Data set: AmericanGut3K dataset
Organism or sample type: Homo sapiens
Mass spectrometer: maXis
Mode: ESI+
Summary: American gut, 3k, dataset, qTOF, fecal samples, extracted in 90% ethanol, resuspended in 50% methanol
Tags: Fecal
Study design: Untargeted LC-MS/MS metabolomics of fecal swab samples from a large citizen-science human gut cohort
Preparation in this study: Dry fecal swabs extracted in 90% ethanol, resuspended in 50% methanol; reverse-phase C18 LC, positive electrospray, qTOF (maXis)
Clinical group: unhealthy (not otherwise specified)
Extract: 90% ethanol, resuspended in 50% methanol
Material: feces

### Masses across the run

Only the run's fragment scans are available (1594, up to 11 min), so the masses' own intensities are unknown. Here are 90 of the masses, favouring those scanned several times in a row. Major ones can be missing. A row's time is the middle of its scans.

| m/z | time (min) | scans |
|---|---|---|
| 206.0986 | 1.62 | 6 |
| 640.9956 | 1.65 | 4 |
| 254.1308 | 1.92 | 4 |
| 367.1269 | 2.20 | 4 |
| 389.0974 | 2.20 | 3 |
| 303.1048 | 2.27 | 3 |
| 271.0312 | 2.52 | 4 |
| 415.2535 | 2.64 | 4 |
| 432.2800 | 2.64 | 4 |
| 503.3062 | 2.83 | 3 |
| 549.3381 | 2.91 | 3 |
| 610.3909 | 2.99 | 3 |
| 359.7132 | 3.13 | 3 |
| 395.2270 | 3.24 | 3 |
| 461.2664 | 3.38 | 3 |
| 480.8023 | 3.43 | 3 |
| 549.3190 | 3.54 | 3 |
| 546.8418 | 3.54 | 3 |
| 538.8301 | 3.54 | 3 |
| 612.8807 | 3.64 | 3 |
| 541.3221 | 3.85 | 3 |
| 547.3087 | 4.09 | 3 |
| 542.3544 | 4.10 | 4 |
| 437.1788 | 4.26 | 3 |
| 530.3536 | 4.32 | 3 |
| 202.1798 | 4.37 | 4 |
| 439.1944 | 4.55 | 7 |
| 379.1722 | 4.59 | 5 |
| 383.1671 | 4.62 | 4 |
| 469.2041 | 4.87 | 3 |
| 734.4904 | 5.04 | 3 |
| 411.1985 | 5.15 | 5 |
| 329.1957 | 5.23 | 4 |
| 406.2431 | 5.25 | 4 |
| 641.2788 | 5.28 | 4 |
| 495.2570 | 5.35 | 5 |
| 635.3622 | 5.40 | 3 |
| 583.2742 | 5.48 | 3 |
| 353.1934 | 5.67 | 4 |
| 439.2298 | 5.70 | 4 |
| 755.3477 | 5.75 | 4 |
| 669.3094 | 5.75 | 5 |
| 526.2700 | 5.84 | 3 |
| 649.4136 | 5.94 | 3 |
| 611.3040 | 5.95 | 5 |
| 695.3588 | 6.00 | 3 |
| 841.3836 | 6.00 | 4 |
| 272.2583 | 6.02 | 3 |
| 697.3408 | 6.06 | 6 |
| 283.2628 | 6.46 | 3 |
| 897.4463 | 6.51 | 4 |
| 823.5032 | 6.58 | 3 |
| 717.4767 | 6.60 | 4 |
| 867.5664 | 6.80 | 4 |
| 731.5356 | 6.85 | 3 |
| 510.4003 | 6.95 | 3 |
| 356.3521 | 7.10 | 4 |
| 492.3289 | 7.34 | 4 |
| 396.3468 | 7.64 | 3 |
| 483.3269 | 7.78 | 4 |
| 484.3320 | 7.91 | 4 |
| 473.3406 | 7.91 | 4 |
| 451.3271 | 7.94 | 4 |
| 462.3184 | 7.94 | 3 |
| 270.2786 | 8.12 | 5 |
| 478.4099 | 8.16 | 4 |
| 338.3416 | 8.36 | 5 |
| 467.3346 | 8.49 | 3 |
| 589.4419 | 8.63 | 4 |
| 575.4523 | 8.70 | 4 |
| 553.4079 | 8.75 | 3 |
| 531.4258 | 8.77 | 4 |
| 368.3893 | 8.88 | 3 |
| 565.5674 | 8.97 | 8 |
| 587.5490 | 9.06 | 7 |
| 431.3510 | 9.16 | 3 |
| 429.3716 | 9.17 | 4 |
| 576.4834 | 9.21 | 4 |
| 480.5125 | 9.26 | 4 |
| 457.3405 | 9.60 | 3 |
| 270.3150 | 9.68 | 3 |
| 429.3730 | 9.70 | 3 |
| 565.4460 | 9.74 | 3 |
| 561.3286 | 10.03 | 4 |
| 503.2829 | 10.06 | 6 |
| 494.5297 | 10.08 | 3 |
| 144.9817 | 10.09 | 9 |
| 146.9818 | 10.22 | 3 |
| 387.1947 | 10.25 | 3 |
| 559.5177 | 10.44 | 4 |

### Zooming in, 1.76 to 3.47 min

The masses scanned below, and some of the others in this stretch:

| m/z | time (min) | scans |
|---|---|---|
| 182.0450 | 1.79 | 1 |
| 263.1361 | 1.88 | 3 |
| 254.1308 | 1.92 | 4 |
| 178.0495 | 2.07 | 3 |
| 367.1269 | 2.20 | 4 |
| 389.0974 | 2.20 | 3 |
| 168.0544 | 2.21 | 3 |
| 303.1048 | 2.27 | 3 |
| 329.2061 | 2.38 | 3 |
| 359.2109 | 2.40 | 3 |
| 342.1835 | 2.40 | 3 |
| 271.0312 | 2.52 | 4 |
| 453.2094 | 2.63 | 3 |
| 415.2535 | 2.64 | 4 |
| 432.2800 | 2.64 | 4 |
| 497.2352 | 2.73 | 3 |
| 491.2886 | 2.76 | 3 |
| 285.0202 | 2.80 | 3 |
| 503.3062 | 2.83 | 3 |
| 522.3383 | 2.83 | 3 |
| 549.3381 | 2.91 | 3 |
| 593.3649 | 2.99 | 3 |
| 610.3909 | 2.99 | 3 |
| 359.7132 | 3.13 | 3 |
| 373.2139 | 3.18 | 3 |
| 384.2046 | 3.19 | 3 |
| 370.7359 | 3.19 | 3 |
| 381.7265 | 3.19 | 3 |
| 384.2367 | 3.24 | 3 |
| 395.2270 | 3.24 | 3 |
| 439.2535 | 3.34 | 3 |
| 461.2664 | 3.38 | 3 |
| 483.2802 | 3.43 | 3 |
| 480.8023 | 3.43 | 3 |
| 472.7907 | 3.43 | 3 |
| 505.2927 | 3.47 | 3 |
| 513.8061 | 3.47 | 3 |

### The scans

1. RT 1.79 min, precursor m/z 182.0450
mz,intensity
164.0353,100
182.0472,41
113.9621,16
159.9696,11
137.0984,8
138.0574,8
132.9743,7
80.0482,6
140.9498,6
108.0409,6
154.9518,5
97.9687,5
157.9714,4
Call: Tentative composition C8H8NO4+. A better scan would help confirm this.

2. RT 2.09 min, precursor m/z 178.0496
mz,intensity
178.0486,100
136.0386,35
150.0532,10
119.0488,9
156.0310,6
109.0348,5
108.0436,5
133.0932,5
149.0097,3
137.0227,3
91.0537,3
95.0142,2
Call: The ion is C9H8NO3+. Confidence 0.99.
Fragment ions: 178.0486 precursor | 137.0227 C7H5O3+ (C2H3N lost) | 136.0386 C7H6NO2+ (C2H2O lost) | 119.0488 C8H7O+ (CHNO2 lost) | 108.0436 C6H6NO+ (C3H2O2 lost) | 91.0537 C7H7+ (C2HNO3 lost)

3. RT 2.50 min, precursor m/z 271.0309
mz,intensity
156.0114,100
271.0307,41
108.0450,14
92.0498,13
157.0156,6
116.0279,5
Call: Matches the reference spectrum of sulfamethizole. Formula C9H10N4O2S2, ion [M+H]+, structure Cc1nnc(NS(=O)(=O)c2ccc(N)cc2)s1.
Fragment ions: 271.0307 precursor | 156.0114 C6H6NO2S+ (*S(=O)(=O)c1ccc(N)cc1) | 116.0279 C3H6N3S+ (C6H5NO2S lost) | 108.0450 C6H6NO+ (C3H5N3OS2 lost) | 92.0498 C6H6N+ (*c1ccc(N)cc1)

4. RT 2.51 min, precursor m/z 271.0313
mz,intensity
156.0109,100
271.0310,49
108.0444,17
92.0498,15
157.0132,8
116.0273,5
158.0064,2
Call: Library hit: sulfamethizole; C9H10N4O2S2; [M+H]+; Cc1nnc(NS(=O)(=O)c2ccc(N)cc2)s1.
Fragment ions: 271.0310 precursor | 156.0109 C6H6NO2S+ (*S(=O)(=O)c1ccc(N)cc1) | 116.0273 C3H6N3S+ (C6H5NO2S lost) | 108.0444 C6H6NO+ (C3H5N3OS2 lost) | 92.0498 C6H6N+ (*c1ccc(N)cc1)

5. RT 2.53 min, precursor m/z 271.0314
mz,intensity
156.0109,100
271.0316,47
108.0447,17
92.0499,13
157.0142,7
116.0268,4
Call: C9H10N4O2S2, seen as [M+H]+. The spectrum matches sulfamethizole, Cc1nnc(NS(=O)(=O)c2ccc(N)cc2)s1 (MSI level 2).
Fragment ions: 271.0316 precursor | 156.0109 C6H6NO2S+ (*S(=O)(=O)c1ccc(N)cc1) | 116.0268 C3H6N3S+ (C6H5NO2S lost) | 108.0447 C6H6NO+ (C3H5N3OS2 lost) | 92.0499 C6H6N+ (*c1ccc(N)cc1)

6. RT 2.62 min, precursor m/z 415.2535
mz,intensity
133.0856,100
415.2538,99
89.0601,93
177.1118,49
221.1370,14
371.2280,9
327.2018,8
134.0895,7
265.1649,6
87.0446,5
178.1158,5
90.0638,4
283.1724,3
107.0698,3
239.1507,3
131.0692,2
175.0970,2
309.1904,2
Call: [M+H]+ of Nonaethylene glycol (C18H38O10); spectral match. OCCOCCOCCOCCOCCOCCOCCOCCOCCO.
Fragment ions: 415.2538 precursor | 371.2280 C16H35O9+ (C2H4O lost) | 327.2018 C14H31O8+ (*OCCOCCOCCOCCOCCOCCOCCO) | 309.1904 C14H29O7+ (*CCOCCOCCOCCOCCOCCOCCO) | 265.1649 C12H25O6+ (*CCOCCOCCOCCOCCOCCO) | 221.1370 C10H21O5+ (*CCOCCOCCOCCOCCO) | 175.0970 C8H15O4+ | 131.0692 C6H11O3+ | 107.0698 C4H11O3+ (*OCCOCCO) | 89.0601 C4H9O2+ (*CCOCCO) | 87.0446 C4H7O2+

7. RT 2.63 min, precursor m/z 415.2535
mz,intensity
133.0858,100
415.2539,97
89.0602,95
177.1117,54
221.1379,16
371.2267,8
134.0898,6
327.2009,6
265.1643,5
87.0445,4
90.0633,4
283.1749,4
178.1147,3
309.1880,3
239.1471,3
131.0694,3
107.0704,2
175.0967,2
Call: Neutral formula C18H38O10 ([M+H]+); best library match Nonaethylene glycol, SMILES OCCOCCOCCOCCOCCOCCOCCOCCOCCO.
Fragment ions: 415.2539 precursor | 371.2267 C16H35O9+ (C2H4O lost) | 327.2009 C14H31O8+ (*OCCOCCOCCOCCOCCOCCOCCO) | 283.1749 C12H27O7+ (*OCCOCCOCCOCCOCCOCCO) | 265.1643 C12H25O6+ (*CCOCCOCCOCCOCCOCCO) | 239.1471 C10H23O6+ (*OCCOCCOCCOCCOCCO) | 221.1379 C10H21O5+ (*CCOCCOCCOCCOCCO) | 175.0967 C8H15O4+ | 131.0694 C6H11O3+ | 107.0704 C4H11O3+ (*OCCOCCO) | 89.0602 C4H9O2+ (*CCOCCO) | 87.0445 C4H7O2+

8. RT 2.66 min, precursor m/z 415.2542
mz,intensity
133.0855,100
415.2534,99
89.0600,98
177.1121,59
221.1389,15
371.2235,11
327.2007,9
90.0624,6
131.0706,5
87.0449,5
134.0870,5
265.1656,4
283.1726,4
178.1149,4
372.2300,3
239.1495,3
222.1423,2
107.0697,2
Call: Level 2: Nonaethylene glycol | C18H38O10 | [M+H]+ | OCCOCCOCCOCCOCCOCCOCCOCCOCCO.
Fragment ions: 415.2534 precursor | 327.2007 C14H31O8+ (*OCCOCCOCCOCCOCCOCCOCCO) | 265.1656 C12H25O6+ (*CCOCCOCCOCCOCCOCCO) | 239.1495 C10H23O6+ (*OCCOCCOCCOCCOCCO) | 221.1389 C10H21O5+ (*CCOCCOCCOCCOCCO) | 131.0706 C6H11O3+ | 107.0697 C4H11O3+ (*OCCOCCO) | 89.0600 C4H9O2+ (*CCOCCO) | 87.0449 C4H7O2+

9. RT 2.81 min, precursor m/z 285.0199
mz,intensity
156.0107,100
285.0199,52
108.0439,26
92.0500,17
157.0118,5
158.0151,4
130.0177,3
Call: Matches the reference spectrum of Sulfachloropyridazine. Formula C10H9ClN4O2S, ion [M+H]+, structure Nc1ccc(S(=O)(=O)Nc2ccc(Cl)nn2)cc1. The isomer Sulfaclozine (Nc1ccc(S(=O)(=O)Nc2cncc(Cl)n2)cc1) fits about as well.
Fragment ions: 285.0199 precursor | 156.0107 C6H6NO2S+ (C4H4ClN3 lost) | 108.0439 C6H6NO+ (C4H4ClN3OS lost) | 92.0500 C6H6N+ (C4H4ClN3O2S lost)

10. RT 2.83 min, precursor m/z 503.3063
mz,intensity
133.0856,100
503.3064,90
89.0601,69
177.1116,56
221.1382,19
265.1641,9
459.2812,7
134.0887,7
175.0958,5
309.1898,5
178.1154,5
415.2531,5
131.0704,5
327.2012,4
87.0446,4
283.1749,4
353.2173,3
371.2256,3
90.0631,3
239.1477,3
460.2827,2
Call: [M+H]+ of undecaethylene glycol (C22H46O12); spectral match. OCCOCCOCCOCCOCCOCCOCCOCCOCCOCCOCCO.
Fragment ions: 503.3064 precursor | 459.2812 C20H43O11+ (C2H4O lost) | 327.2012 C14H31O8+ (*OCCOCCOCCOCCOCCOCCOCCO) | 283.1749 C12H27O7+ (*OCCOCCOCCOCCOCCOCCO) | 265.1641 C12H25O6+ (*CCOCCOCCOCCOCCOCCO) | 239.1477 C10H23O6+ (*OCCOCCOCCOCCOCCO) | 221.1382 C10H21O5+ (*CCOCCOCCOCCOCCO) | 175.0958 C8H15O4+ | 131.0704 C6H11O3+ | 89.0601 C4H9O2+ (*CCOCCO) | 87.0446 C4H7O2+

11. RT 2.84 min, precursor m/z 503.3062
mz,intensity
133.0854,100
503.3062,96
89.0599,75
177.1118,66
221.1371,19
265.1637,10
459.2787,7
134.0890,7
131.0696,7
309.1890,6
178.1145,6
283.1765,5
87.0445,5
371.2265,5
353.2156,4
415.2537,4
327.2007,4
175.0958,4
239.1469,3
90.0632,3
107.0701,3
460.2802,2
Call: [M+H]+, C22H46O12, OCCOCCOCCOCCOCCOCCOCCOCCOCCOCCOCCO, undecaethylene glycol [level 2].
Fragment ions: 503.3062 precursor | 327.2007 C14H31O8+ (*OCCOCCOCCOCCOCCOCCOCCO) | 265.1637 C12H25O6+ (*CCOCCOCCOCCOCCOCCO) | 239.1469 C10H23O6+ (*OCCOCCOCCOCCOCCO) | 221.1371 C10H21O5+ (*CCOCCOCCOCCOCCO) | 175.0958 C8H15O4+ | 131.0696 C6H11O3+ | 107.0701 C4H11O3+ (*OCCOCCO) | 89.0599 C4H9O2+ (*CCOCCO) | 87.0445 C4H7O2+

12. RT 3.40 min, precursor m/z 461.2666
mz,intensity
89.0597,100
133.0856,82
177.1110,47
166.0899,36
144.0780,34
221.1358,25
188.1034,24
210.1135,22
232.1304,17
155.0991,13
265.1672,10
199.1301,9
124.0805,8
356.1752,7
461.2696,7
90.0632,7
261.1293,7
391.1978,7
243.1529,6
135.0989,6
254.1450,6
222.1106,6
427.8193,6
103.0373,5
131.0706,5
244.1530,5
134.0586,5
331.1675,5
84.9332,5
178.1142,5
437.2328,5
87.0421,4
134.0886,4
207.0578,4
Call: Small ions: 131.0706 C6H11O3+, 89.0597 C4H9O2+. Commonly read as 89.0597 (polyethylene glycol unit), though other structures fit.

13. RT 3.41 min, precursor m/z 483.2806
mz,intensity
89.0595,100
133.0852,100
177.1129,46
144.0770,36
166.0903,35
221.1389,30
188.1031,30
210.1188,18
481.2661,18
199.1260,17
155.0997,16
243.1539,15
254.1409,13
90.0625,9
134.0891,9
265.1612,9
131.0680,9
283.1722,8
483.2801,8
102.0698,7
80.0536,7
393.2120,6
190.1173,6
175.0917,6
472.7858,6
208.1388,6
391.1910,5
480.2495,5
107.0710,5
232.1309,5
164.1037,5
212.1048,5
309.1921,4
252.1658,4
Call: Small ions: 107.0710 C4H11O3+, 89.0595 C4H9O2+. Commonly read as 89.0595 (polyethylene glycol unit), though other structures fit.

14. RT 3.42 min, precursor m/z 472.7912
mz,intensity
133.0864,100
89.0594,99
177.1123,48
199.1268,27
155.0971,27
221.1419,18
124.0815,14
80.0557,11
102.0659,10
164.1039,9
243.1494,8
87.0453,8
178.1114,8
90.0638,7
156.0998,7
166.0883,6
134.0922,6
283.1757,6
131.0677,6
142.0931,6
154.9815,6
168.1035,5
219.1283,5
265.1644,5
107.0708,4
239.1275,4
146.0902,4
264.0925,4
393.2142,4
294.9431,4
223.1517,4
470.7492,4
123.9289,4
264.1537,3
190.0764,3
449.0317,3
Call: Small ions: 89.0594 C4H9O2+. Commonly read as 89.0594 (polyethylene glycol unit), though other structures fit.

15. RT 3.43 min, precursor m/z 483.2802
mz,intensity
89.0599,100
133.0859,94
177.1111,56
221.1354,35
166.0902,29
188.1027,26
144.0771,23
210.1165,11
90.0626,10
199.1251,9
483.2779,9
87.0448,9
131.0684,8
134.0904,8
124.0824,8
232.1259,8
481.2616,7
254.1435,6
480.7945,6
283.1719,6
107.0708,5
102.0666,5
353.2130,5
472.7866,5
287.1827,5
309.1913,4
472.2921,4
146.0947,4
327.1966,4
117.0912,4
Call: Tentative composition C22H43O11+. This ion alone may not settle the call. Confidence 0.58.
Fragment ions: 483.2779 precursor | 309.1913 C14H29O7+ (C8H14O4 lost) | 117.0912 C6H13O2+ | 107.0708 C4H11O3+ | 89.0599 C4H9O2+ | 87.0448 C4H7O2+

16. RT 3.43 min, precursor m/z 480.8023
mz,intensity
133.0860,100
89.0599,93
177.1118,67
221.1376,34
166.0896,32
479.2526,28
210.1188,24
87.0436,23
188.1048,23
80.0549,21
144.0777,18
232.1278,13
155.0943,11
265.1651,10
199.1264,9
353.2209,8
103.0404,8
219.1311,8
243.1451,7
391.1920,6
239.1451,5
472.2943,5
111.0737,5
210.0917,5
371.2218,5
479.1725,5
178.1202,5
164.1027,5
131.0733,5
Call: Small ions: 89.0599 C4H9O2+, 87.0436 C4H7O2+. Commonly read as 89.0599 (polyethylene glycol unit), though other structures fit.

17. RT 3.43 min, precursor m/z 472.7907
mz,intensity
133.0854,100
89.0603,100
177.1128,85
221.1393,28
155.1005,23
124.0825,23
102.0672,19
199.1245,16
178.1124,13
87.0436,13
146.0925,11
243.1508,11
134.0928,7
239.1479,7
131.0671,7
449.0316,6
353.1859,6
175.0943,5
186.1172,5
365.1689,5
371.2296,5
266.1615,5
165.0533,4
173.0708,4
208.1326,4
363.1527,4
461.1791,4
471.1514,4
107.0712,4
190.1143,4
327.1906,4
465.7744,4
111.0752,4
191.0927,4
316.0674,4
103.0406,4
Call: Small ions: 89.0603 C4H9O2+, 87.0436 C4H7O2+. Commonly read as 89.0603 (polyethylene glycol unit), though other structures fit.

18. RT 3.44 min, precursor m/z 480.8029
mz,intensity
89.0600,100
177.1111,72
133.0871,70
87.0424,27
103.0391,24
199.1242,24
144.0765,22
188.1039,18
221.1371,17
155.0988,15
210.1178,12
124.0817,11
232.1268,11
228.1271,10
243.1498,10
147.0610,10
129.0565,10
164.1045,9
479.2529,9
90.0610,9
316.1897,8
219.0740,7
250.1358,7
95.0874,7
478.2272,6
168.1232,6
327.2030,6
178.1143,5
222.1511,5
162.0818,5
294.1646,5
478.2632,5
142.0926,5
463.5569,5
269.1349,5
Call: Small ions: 103.0391 C4H7O3+, 89.0600 C4H9O2+. Commonly read as 89.0600 (polyethylene glycol unit), though other structures fit.

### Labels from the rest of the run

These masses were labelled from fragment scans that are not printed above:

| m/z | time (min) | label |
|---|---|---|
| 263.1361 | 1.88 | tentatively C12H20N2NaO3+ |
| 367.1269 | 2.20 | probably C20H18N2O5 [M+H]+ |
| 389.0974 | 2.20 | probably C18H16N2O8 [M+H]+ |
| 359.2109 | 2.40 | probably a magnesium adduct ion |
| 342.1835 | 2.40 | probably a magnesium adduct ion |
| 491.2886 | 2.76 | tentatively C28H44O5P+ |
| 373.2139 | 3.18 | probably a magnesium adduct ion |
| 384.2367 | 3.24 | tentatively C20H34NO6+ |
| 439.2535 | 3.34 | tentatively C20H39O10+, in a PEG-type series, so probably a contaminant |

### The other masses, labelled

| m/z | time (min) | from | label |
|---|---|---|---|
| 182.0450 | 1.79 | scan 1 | tentatively C8H8NO4+ |
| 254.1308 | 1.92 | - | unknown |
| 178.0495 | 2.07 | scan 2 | C9H8NO3+ |
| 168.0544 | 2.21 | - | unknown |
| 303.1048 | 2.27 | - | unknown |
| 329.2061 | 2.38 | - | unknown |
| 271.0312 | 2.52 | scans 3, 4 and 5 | putatively sulfamethizole, C9H10N4O2S2 [M+H]+, often an added standard |
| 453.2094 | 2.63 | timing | probably [M+K]+ of the molecule that gives 415.2535 (putatively Nonaethylene glycol), usually a lab contaminant |
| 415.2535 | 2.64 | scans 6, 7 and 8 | putatively Nonaethylene glycol, C18H38O10 [M+H]+, usually a lab contaminant |
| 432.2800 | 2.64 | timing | probably [M+NH4]+ of the molecule that gives 415.2535 (putatively Nonaethylene glycol), usually a lab contaminant |
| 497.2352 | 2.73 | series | likely a PEG-type polymer or detergent, one of a series with steps of C2H4O |
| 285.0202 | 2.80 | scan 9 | putatively Sulfachloropyridazine or an isomer, C10H9ClN4O2S [M+H]+, often an added standard |
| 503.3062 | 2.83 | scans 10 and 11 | putatively undecaethylene glycol, C22H46O12 [M+H]+, usually a lab contaminant |
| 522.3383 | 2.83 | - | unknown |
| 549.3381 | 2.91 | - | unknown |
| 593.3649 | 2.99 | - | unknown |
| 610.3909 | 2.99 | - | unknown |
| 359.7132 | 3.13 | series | likely a PEG-type polymer or detergent, one of a series with steps of C2H4O |
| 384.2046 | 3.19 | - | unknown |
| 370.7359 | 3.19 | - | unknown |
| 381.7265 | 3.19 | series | likely a PEG-type polymer or detergent, one of a series with steps of C2H4O |
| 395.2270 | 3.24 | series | likely a PEG-type polymer or detergent, one of a series with steps of C2H4O |
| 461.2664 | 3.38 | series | likely a PEG-type polymer or detergent, one of a series with steps of C2H4O |
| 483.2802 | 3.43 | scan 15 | tentatively C22H43O11+, in a PEG-type series, so probably a contaminant |
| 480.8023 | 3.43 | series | likely a PEG-type polymer or detergent, one of a series with steps of C2H4O |
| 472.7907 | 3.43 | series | likely a PEG-type polymer or detergent, one of a series with steps of C2H4O |
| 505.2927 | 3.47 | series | likely a PEG-type polymer or detergent, one of a series with steps of C2H4O |
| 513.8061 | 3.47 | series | likely a PEG-type polymer or detergent, one of a series with steps of C2H4O |

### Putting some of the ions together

- At 2.64 min, 3 masses probably come from one molecule, putatively Nonaethylene glycol (C18H38O10), usually a lab contaminant: 415.2535 [M+H]+, 432.2800 [M+NH4]+ and 453.2094 [M+K]+.